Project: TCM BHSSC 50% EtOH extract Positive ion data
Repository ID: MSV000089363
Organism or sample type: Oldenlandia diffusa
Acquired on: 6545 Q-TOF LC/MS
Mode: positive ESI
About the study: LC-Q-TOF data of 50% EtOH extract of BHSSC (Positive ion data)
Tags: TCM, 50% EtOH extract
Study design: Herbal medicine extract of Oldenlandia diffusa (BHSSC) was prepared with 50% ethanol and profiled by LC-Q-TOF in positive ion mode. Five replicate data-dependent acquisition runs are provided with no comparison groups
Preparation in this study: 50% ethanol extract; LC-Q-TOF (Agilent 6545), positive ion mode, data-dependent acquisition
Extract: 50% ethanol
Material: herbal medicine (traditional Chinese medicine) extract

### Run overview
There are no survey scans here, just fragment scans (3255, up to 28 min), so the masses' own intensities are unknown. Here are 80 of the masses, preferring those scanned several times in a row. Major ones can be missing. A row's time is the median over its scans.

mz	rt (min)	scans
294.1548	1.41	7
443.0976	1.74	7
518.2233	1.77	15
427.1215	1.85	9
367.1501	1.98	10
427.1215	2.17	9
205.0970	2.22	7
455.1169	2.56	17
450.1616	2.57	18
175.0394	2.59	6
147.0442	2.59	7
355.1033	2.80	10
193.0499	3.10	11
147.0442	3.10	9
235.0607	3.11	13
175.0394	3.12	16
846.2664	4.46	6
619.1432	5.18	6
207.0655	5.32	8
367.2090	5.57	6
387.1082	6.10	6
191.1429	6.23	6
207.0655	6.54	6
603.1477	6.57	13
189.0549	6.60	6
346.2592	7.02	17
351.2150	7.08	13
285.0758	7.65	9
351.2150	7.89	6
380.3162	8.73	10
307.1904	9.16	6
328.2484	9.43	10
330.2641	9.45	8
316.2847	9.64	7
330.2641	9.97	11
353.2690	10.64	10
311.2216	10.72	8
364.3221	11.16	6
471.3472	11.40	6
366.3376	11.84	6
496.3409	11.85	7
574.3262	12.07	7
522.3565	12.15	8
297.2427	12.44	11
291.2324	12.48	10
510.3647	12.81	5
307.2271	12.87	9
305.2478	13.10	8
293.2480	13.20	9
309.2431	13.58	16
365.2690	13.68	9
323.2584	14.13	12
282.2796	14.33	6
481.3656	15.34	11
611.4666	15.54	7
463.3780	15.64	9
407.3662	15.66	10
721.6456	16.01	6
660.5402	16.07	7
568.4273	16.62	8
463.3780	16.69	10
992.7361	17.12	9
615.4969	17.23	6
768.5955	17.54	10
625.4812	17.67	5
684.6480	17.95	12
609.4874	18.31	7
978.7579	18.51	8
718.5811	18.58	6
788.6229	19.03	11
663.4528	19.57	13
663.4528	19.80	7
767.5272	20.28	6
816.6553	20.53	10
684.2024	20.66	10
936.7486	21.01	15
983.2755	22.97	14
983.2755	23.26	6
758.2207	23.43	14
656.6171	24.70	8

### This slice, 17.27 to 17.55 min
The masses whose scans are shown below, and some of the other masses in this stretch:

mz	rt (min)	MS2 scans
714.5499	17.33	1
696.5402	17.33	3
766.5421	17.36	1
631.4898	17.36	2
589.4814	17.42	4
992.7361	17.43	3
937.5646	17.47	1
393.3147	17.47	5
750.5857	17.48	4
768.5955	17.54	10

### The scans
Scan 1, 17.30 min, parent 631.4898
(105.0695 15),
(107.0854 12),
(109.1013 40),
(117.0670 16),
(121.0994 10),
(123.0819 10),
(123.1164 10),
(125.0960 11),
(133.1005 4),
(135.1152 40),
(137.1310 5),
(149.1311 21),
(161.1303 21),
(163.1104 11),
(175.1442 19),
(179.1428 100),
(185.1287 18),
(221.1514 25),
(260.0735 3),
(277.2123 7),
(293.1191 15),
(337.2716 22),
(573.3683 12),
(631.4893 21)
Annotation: By mass alone: 149.1311 C11H17+, 125.0960 C8H13O+, 123.1164 C9H15+, 109.1013 C8H13+, 107.0854 C8H11+, 105.0695 C8H9+. No confident formula. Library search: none.

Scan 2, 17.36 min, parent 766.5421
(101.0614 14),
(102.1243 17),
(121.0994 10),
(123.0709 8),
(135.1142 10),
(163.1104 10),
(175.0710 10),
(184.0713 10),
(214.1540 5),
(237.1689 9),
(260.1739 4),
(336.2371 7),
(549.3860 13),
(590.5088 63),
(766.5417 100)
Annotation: Likely formula C41H77NO10 ([M+Na]+, ion C41H77NNaO10+). Likely class: Sphingolipids. This ion alone may not settle the call.
Peak assignments: m/z 163.1104 C11H15O+; m/z 237.1689 C11H25O5+; m/z 336.2371 C16H34NO6+; m/z 590.5088 C35H69NNaO4+; m/z 766.5417 C41H77NNaO10+ precursor

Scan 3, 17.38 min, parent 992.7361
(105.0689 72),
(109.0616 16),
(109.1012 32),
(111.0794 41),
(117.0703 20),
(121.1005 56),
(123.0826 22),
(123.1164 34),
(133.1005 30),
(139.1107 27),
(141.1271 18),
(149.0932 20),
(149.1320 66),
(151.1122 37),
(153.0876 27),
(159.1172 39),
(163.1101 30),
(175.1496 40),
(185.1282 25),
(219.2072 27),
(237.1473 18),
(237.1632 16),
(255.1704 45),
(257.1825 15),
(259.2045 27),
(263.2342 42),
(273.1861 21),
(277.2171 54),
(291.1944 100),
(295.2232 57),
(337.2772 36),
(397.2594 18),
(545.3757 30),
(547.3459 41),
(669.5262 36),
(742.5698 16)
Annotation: By mass alone: 159.1172 C12H15+, 151.1122 C10H15O+, 149.1320 C11H17+, 141.1271 C9H17O+, 123.1164 C9H15+, 117.0703 C9H9+, 109.1012 C8H13+, 105.0689 C8H9+. No confident formula. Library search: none.

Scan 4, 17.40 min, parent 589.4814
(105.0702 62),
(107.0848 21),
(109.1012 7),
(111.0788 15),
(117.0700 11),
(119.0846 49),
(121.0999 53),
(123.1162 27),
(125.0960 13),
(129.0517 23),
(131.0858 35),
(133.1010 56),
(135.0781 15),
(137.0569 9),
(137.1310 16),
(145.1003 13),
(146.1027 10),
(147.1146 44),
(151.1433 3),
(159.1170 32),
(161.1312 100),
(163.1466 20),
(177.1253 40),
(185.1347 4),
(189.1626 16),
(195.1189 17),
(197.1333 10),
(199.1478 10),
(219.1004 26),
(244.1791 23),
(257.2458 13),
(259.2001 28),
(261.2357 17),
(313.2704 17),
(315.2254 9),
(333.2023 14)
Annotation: Tentative composition C37H65O5+.
Peak assignments: m/z 105.0702 C8H9+; m/z 107.0848 C8H11+; m/z 109.1012 C8H13+; m/z 117.0700 C9H9+; m/z 119.0846 C9H11+; m/z 123.1162 C9H15+; m/z 125.0960 C8H13O+; m/z 131.0858 C10H11+; m/z 145.1003 C11H13+; m/z 159.1170 C12H15+; m/z 161.1312 C12H17+; m/z 163.1466 C12H19+; m/z 189.1626 C14H21+; m/z 199.1478 C15H19+; m/z 219.1004 C13H15O3+; m/z 257.2458 C16H33O2+

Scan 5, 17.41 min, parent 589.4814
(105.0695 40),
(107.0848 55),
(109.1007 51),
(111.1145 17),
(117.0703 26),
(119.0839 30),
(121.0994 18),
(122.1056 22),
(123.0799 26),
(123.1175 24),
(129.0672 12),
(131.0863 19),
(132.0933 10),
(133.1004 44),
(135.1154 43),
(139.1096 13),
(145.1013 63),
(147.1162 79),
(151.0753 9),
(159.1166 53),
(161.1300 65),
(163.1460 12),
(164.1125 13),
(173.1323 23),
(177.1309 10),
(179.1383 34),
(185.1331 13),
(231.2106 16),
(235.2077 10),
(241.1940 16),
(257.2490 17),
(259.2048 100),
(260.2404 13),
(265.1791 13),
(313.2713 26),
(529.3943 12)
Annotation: Tentative composition C37H65O5+.
Peak assignments: m/z 105.0695 C8H9+; m/z 107.0848 C8H11+; m/z 109.1007 C8H13+; m/z 117.0703 C9H9+; m/z 123.0799 C8H11O+; m/z 135.1154 C10H15+; m/z 145.1013 C11H13+; m/z 147.1162 C11H15+; m/z 151.0753 C9H11O2+; m/z 159.1166 C12H15+; m/z 173.1323 C13H17+; m/z 231.2106 C17H27+; m/z 241.1940 C18H25+; m/z 259.2048 C18H27O+; m/z 265.1791 C16H25O3+; m/z 313.2713 C19H37O3+

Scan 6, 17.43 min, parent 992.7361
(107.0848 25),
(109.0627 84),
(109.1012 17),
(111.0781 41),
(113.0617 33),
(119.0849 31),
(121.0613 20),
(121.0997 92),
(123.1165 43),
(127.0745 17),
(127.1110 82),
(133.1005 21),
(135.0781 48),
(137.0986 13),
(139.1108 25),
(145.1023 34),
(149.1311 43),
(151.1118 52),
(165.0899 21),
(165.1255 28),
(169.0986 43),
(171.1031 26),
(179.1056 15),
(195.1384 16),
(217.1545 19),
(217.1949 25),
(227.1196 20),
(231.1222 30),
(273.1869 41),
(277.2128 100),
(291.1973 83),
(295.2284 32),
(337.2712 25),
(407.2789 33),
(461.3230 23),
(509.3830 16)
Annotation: By mass alone: 151.1118 C10H15O+, 149.1311 C11H17+, 123.1165 C9H15+, 119.0849 C9H11+, 109.1012 C8H13+, 107.0848 C8H11+. No confident formula. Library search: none.

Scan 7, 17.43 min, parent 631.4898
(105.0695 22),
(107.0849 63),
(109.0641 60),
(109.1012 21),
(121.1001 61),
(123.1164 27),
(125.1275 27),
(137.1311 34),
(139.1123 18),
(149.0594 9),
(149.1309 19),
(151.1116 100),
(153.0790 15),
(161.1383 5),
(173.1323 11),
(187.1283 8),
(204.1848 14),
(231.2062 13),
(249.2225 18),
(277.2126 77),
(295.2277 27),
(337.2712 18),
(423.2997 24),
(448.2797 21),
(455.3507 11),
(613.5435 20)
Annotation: Tentative composition C34H67N2O8+.
Peak assignments: m/z 105.0695 C8H9+; m/z 107.0849 C8H11+; m/z 109.0641 C7H9O+; m/z 109.1012 C8H13+; m/z 123.1164 C9H15+; m/z 137.1311 C10H17+; m/z 149.0594 C9H9O2+; m/z 151.1116 C10H15O+; m/z 173.1323 C13H17+; m/z 231.2062 C12H27N2O2+; m/z 277.2126 C13H29N2O4+; m/z 295.2277 C21H29N+•; m/z 337.2712 C21H37O3+

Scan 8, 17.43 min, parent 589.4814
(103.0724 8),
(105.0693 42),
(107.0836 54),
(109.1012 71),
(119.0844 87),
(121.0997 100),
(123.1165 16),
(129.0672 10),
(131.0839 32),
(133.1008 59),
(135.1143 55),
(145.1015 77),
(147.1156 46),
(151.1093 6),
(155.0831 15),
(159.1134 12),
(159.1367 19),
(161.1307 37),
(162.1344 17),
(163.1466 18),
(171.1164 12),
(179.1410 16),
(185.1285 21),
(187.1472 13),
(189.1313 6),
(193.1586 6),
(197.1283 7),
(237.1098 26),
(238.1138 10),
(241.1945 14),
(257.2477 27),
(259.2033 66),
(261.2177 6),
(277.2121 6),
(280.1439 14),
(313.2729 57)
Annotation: Tentative composition C37H65O5+.
Peak assignments: m/z 105.0693 C8H9+; m/z 109.1012 C8H13+; m/z 119.0844 C9H11+; m/z 123.1165 C9H15+; m/z 145.1015 C11H13+; m/z 147.1156 C11H15+; m/z 159.1367 C9H19O2+; m/z 163.1466 C12H19+; m/z 171.1164 C13H15+; m/z 187.1472 C14H19+; m/z 193.1586 C13H21O+; m/z 241.1945 C18H25+; m/z 257.2477 C16H33O2+; m/z 259.2033 C18H27O+; m/z 313.2729 C19H37O3+

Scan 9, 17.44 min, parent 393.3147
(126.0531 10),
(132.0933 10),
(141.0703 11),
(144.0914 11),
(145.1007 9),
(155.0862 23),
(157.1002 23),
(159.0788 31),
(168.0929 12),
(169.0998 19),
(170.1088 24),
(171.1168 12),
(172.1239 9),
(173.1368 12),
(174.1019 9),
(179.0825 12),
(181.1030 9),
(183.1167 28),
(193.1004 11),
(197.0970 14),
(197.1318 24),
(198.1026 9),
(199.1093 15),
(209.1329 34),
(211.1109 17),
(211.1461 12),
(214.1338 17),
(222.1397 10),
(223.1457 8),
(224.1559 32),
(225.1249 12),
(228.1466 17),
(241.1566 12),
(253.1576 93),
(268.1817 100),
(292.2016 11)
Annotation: Likely formula C28H40O ([M+H]+, ion C28H41O+).
Peak assignments: m/z 141.0703 C11H9+; m/z 145.1007 C11H13+; m/z 157.1002 C12H13+; m/z 168.0929 C13H12+•; m/z 169.0998 C13H13+; m/z 170.1088 C13H14+•; m/z 171.1168 C13H15+; m/z 183.1167 C14H15+; m/z 193.1004 C15H13+; m/z 197.1318 C15H17+; m/z 209.1329 C16H17+; m/z 211.1109 C15H15O+; m/z 214.1338 C15H18O+•; m/z 222.1397 C17H18+•; m/z 224.1559 C17H20+•; m/z 241.1566 C17H21O+; m/z 253.1576 C18H21O+; m/z 268.1817 C19H24O+•
Structure candidates for C28H40O [M+H]+, most likely first: Ergosta-4,6,8(14),22-tetraen-3-one, CC(C)C(C)C=CC(C)C1CCC2=C3C=CC4=CC(=O)CCC4(C)C3CCC21C 0.41; not listed 0.59

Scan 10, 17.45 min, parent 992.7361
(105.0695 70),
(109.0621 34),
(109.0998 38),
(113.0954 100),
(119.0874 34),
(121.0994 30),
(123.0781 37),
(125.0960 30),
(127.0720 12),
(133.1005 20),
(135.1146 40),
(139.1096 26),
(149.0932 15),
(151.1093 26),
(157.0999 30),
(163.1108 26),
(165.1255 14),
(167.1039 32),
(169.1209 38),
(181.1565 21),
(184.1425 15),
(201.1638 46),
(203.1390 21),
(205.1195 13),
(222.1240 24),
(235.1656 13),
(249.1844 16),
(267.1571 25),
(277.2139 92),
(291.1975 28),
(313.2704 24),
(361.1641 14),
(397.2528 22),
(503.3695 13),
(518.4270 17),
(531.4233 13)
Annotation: By mass alone: 157.0999 C12H13+, 125.0960 C8H13O+, 105.0695 C8H9+. No confident formula. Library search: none.

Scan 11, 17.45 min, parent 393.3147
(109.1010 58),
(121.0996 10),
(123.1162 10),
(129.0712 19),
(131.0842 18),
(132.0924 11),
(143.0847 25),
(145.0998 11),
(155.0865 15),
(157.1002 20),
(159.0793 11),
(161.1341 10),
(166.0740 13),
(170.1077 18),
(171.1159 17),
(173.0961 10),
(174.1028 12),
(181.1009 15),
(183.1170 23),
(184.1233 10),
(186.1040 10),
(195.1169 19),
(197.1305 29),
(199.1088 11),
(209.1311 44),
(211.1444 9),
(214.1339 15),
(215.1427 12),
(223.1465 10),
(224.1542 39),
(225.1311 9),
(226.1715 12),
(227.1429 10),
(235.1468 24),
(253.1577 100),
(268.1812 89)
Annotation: Likely formula C28H40O ([M+H]+, ion C28H41O+).
Peak assignments: m/z 109.1010 C8H13+; m/z 123.1162 C9H15+; m/z 131.0842 C10H11+; m/z 132.0924 C10H12+•; m/z 143.0847 C11H11+; m/z 145.0998 C11H13+; m/z 157.1002 C12H13+; m/z 159.0793 C11H11O+; m/z 170.1077 C13H14+•; m/z 171.1159 C13H15+; m/z 173.0961 C12H13O+; m/z 174.1028 C12H14O+•; m/z 181.1009 C14H13+; m/z 183.1170 C14H15+; m/z 195.1169 C15H15+; m/z 209.1311 C16H17+; m/z 214.1339 C15H18O+•; m/z 215.1427 C15H19O+; m/z 223.1465 C17H19+; m/z 224.1542 C17H20+•; m/z 226.1715 C17H22+•; m/z 227.1429 C16H19O+; m/z 235.1468 C18H19+; m/z 253.1577 C18H21O+; m/z 268.1812 C19H24O+•
Structure candidates for C28H40O [M+H]+, most likely first: Ergosta-4,6,8(14),22-tetraen-3-one, CC(C)C(C)C=CC(C)C1CCC2=C3C=CC4=CC(=O)CCC4(C)C3CCC21C 0.41; not listed 0.59

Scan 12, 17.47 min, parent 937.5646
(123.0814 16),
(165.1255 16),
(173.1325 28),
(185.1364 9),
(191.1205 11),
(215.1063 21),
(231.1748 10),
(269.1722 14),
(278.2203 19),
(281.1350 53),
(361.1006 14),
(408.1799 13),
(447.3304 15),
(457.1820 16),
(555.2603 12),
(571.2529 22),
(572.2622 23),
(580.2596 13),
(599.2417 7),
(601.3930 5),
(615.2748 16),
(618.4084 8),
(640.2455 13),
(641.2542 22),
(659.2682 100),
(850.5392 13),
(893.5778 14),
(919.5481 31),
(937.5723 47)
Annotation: Neutral losses: H2O to 919.5481. By mass alone: 173.1325 C13H17+. No confident formula. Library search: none.

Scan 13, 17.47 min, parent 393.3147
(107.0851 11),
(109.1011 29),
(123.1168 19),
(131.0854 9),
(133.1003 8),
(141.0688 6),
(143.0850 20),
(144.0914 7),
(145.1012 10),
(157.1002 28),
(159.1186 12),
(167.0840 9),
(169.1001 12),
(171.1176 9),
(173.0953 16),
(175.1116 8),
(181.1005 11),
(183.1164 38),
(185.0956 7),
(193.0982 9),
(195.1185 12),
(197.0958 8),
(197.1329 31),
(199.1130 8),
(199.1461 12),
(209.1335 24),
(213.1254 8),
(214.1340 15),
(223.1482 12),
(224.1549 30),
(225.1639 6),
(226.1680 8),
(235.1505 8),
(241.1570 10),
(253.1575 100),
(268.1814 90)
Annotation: Likely formula C28H40O ([M+H]+, ion C28H41O+).
Peak assignments: m/z 107.0851 C8H11+; m/z 109.1011 C8H13+; m/z 123.1168 C9H15+; m/z 131.0854 C10H11+; m/z 141.0688 C11H9+; m/z 143.0850 C11H11+; m/z 145.1012 C11H13+; m/z 157.1002 C12H13+; m/z 167.0840 C13H11+; m/z 169.1001 C13H13+; m/z 173.0953 C12H13O+; m/z 175.1116 C12H15O+; m/z 181.1005 C14H13+; m/z 183.1164 C14H15+; m/z 185.0956 C13H13O+; m/z 197.0958 C14H13O+; m/z 197.1329 C15H17+; m/z 213.1254 C15H17O+; m/z 214.1340 C15H18O+•; m/z 223.1482 C17H19+; m/z 224.1549 C17H20+•; m/z 225.1639 C17H21+; m/z 241.1570 C17H21O+; m/z 253.1575 C18H21O+; m/z 268.1814 C19H24O+•
Structure candidates for C28H40O [M+H]+, most likely first: Ergosta-4,6,8(14),22-tetraen-3-one, CC(C)C(C)C=CC(C)C1CCC2=C3C=CC4=CC(=O)CCC4(C)C3CCC21C 0.41; not listed 0.59

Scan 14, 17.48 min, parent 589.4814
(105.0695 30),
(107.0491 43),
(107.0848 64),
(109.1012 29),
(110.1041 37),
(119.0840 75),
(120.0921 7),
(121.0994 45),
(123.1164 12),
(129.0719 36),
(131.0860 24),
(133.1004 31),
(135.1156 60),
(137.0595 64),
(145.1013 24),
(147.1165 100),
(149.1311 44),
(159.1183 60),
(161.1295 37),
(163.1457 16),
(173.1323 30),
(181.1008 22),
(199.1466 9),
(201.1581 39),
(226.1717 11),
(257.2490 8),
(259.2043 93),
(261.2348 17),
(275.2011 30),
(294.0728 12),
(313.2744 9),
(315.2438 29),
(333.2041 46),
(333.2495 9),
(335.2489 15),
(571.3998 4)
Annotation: Tentative composition C37H65O5+.
Peak assignments: m/z 105.0695 C8H9+; m/z 107.0491 C7H7O+; m/z 107.0848 C8H11+; m/z 109.1012 C8H13+; m/z 123.1164 C9H15+; m/z 131.0860 C10H11+; m/z 135.1156 C10H15+; m/z 137.0595 C8H9O2+; m/z 145.1013 C11H13+; m/z 147.1165 C11H15+; m/z 149.1311 C11H17+; m/z 173.1323 C13H17+; m/z 181.1008 C14H13+; m/z 199.1466 C15H19+; m/z 226.1717 C17H22+•; m/z 259.2043 C18H27O+; m/z 275.2011 C18H27O2+; m/z 313.2744 C19H37O3+; m/z 333.2041 C20H29O4+

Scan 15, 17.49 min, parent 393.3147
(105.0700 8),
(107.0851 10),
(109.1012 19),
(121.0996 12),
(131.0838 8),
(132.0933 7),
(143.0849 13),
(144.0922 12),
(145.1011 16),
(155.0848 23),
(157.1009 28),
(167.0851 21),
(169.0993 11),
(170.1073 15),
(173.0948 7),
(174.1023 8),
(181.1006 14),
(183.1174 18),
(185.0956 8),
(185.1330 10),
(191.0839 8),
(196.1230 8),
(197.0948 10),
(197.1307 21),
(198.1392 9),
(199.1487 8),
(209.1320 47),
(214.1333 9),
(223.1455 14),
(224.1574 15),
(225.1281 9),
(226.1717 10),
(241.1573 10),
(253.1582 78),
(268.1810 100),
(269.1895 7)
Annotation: Likely formula C28H40O ([M+H]+, ion C28H41O+).
Peak assignments: m/z 105.0700 C8H9+; m/z 107.0851 C8H11+; m/z 109.1012 C8H13+; m/z 143.0849 C11H11+; m/z 144.0922 C11H12+•; m/z 145.1011 C11H13+; m/z 155.0848 C12H11+; m/z 157.1009 C12H13+; m/z 167.0851 C13H11+; m/z 173.0948 C12H13O+; m/z 181.1006 C14H13+; m/z 185.0956 C13H13O+; m/z 191.0839 C15H11+; m/z 197.0948 C14H13O+; m/z 197.1307 C15H17+; m/z 209.1320 C16H17+; m/z 241.1573 C17H21O+; m/z 253.1582 C18H21O+; m/z 268.1810 C19H24O+•; m/z 269.1895 C19H25O+
Structure candidates for C28H40O [M+H]+, most likely first: Ergosta-4,6,8(14),22-tetraen-3-one, CC(C)C(C)C=CC(C)C1CCC2=C3C=CC4=CC(=O)CCC4(C)C3CCC21C 0.41; not listed 0.59

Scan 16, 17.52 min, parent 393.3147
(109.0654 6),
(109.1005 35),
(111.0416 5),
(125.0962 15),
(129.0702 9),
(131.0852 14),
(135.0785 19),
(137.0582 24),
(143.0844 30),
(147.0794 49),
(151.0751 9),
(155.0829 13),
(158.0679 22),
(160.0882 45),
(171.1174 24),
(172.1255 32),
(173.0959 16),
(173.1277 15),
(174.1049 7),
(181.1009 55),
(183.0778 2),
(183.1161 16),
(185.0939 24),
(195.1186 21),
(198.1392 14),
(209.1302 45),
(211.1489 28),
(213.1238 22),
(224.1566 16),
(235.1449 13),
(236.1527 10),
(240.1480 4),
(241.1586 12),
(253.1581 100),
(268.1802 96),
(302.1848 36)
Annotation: Tentative composition C28H41O+.
Peak assignments: m/z 109.0654 C7H9O+; m/z 109.1005 C8H13+; m/z 125.0962 C8H13O+; m/z 129.0702 C10H9+; m/z 131.0852 C10H11+; m/z 143.0844 C11H11+; m/z 147.0794 C10H11O+; m/z 160.0882 C11H12O+•; m/z 173.0959 C12H13O+; m/z 181.1009 C14H13+; m/z 183.1161 C14H15+; m/z 198.1392 C15H18+•; m/z 241.1586 C17H21O+; m/z 253.1581 C18H21O+; m/z 268.1802 C19H24O+•

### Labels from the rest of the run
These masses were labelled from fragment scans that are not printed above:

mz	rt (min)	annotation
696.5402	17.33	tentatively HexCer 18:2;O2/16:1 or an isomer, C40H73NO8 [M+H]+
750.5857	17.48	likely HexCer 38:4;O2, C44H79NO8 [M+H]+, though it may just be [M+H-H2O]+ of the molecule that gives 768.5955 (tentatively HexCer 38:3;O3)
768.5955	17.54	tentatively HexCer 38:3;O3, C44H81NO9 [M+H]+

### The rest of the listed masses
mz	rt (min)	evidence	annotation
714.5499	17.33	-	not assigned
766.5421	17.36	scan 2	probably C41H77NO10 [M+Na]+
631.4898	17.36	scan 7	tentatively C34H67N2O8+
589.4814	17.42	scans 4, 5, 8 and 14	tentatively C37H65O5+
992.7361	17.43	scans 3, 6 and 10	not assigned
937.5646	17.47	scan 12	not assigned
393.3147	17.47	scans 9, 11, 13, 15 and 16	probably C28H40O [M+H]+